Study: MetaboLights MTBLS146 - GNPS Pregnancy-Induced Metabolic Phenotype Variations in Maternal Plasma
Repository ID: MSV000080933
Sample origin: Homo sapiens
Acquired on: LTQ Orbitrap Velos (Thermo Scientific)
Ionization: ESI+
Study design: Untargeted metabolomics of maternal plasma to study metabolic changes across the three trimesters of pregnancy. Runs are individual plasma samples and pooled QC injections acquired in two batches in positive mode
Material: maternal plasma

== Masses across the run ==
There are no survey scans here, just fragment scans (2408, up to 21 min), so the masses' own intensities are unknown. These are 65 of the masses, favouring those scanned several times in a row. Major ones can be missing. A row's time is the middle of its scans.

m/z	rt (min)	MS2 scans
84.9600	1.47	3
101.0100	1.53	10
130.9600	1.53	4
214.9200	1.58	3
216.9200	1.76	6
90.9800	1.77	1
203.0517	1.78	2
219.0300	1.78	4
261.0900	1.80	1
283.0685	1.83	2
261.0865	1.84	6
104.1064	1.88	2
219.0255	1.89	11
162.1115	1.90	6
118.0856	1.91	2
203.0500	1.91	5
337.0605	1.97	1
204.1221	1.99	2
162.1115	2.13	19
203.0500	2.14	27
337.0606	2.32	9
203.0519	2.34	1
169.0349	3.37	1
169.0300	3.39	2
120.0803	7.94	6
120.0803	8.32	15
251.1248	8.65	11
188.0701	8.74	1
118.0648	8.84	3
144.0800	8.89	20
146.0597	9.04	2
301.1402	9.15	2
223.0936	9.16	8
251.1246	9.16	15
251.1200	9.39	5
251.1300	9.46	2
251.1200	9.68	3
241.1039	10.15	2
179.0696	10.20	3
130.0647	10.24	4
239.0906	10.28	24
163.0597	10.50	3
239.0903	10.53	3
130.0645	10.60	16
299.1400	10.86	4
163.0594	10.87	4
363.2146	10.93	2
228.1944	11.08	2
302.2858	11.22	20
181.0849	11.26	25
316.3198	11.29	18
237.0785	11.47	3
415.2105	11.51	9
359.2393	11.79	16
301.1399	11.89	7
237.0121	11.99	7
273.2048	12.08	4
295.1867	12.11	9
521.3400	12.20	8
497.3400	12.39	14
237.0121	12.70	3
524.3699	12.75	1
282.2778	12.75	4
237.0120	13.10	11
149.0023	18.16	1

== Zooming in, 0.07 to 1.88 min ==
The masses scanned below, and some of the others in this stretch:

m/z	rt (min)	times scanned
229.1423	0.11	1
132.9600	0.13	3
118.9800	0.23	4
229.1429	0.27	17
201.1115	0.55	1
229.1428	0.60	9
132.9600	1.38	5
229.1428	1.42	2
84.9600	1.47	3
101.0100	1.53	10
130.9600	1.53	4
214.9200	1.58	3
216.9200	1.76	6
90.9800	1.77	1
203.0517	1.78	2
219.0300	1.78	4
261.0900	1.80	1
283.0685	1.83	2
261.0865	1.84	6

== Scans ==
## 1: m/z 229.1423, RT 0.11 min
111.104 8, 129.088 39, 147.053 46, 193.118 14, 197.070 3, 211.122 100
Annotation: Composition C12H21O4+; not identified further. This scan alone may not settle the call. Much of the strong signal is not assigned to this ion.

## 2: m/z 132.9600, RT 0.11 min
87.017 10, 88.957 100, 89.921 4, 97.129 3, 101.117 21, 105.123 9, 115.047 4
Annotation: Reads as inorganic or metal-containing ion. This scan alone may not settle the call. Confidence 0.78.

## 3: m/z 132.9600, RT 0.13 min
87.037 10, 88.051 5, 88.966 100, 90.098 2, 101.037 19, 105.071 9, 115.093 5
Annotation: Reads as inorganic or metal-containing ion. This scan alone may not settle the call. Confidence 0.78.

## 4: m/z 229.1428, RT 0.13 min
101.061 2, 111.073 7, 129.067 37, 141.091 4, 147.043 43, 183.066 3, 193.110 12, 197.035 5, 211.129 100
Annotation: Ion formula probably C12H21O4+. This scan alone may not settle the call.

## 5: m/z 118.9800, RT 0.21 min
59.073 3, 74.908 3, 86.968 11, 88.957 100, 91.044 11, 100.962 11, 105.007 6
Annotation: Reads as inorganic or metal-containing ion. This scan alone may not settle the call. Confidence 0.78.

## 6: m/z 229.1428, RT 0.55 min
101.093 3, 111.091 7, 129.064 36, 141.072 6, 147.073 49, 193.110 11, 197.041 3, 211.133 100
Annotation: Ion C12H21O4+, likely [M+H]+ of C12H20O4; structure open. Confidence 0.72.
Fragment ions: 211.133 C12H19O3+ (H2O lost)

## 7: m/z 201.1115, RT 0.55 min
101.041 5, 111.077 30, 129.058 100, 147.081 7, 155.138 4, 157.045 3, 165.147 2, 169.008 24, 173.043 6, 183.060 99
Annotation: Ion formula probably C10H17O4+. This scan alone may not settle the call. Much of the strong signal is not assigned to this ion.

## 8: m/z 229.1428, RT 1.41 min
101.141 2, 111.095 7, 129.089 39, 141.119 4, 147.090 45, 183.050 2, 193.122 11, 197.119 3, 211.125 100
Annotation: Ion formula probably C12H21O4+. This scan alone may not settle the call. Much of the strong signal is not assigned to this ion.

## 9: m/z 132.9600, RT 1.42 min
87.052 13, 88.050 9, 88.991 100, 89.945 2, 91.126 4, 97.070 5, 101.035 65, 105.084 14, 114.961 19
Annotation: Reads as inorganic or metal-containing ion. This scan alone may not settle the call. Confidence 0.78.

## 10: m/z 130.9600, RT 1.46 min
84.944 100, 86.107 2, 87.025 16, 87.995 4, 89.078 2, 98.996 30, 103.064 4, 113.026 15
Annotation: Reads as inorganic or metal-containing ion. This scan alone may not settle the call. Confidence 0.78.

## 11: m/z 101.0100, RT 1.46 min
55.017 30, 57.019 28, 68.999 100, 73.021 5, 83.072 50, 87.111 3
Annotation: Reads as inorganic or metal-containing ion. This scan alone may not settle the call. Confidence 0.78.

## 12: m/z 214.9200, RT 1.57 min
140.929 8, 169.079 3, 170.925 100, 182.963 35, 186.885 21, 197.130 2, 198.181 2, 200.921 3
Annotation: Reads as inorganic or metal-containing ion. Confidence 0.80.

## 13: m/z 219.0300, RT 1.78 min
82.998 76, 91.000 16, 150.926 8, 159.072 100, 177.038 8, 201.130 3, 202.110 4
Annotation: Reads as inorganic or metal-containing ion. This scan alone may not settle the call. Confidence 0.78.

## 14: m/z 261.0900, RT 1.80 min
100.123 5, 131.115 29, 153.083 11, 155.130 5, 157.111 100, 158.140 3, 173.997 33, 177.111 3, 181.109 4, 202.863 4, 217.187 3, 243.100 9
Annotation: Likely 4-(2-Hydroxyethyl)-1-piperazineethanesulfonic acid, O=S(=O)(O)CCN1CCN(CCO)CC1 (C8H18N2O4S, [M+Na]+). Confidence 0.86. Likely class: Diazinanes. This scan alone may not settle the call.
Structure candidates for C8H18N2O4S [M+Na]+, most likely first: 4-(2-Hydroxyethyl)-1-piperazineethanesulfonic acid, O=S(=O)(O)CCN1CCN(CCO)CC1 (0.86) | none of these (0.14)

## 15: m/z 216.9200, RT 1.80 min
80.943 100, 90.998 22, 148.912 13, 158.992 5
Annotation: Reads as inorganic or metal-containing ion. Confidence 0.65.

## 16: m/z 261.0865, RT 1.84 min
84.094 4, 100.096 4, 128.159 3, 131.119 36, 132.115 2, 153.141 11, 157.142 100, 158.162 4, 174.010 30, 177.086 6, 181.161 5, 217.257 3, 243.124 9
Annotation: Composition C8H18N2NaO4S+; not identified further. This scan alone may not settle the call. Much of the strong signal is not assigned to this ion.

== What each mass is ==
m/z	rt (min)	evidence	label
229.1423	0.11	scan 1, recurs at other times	probably C12H21O4+ (the spectrum may be mixed) (perhaps background, or a peak's tail)
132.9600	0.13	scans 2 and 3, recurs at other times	probably an inorganic or metal-containing ion (perhaps background, or a peak's tail)
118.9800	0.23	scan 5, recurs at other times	probably an inorganic or metal-containing ion (perhaps background, or a peak's tail)
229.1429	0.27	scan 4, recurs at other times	tentatively C12H21O4+ (perhaps background, or a peak's tail)
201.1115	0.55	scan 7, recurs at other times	tentatively C10H17O4+ (the spectrum may be mixed) (perhaps background, or a peak's tail)
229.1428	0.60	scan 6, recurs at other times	probably C12H20O4 [M+H]+ (perhaps background, or a peak's tail)
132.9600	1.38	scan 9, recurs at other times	probably an inorganic or metal-containing ion (perhaps background, or a peak's tail)
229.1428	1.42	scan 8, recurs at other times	tentatively C12H21O4+ (the spectrum may be mixed) (perhaps background, or a peak's tail)
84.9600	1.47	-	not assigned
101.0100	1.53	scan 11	probably an inorganic or metal-containing ion
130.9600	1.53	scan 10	probably an inorganic or metal-containing ion
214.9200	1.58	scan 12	probably an inorganic or metal-containing ion
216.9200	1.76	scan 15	probably an inorganic or metal-containing ion
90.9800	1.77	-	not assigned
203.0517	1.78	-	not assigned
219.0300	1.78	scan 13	probably an inorganic or metal-containing ion
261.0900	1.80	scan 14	likely 4-(2-Hydroxyethyl)-1-piperazineethanesulfonic acid, C8H18N2O4S [M+Na]+, usually a lab contaminant
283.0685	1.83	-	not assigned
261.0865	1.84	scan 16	probably C8H18N2NaO4S+ (the spectrum may be mixed)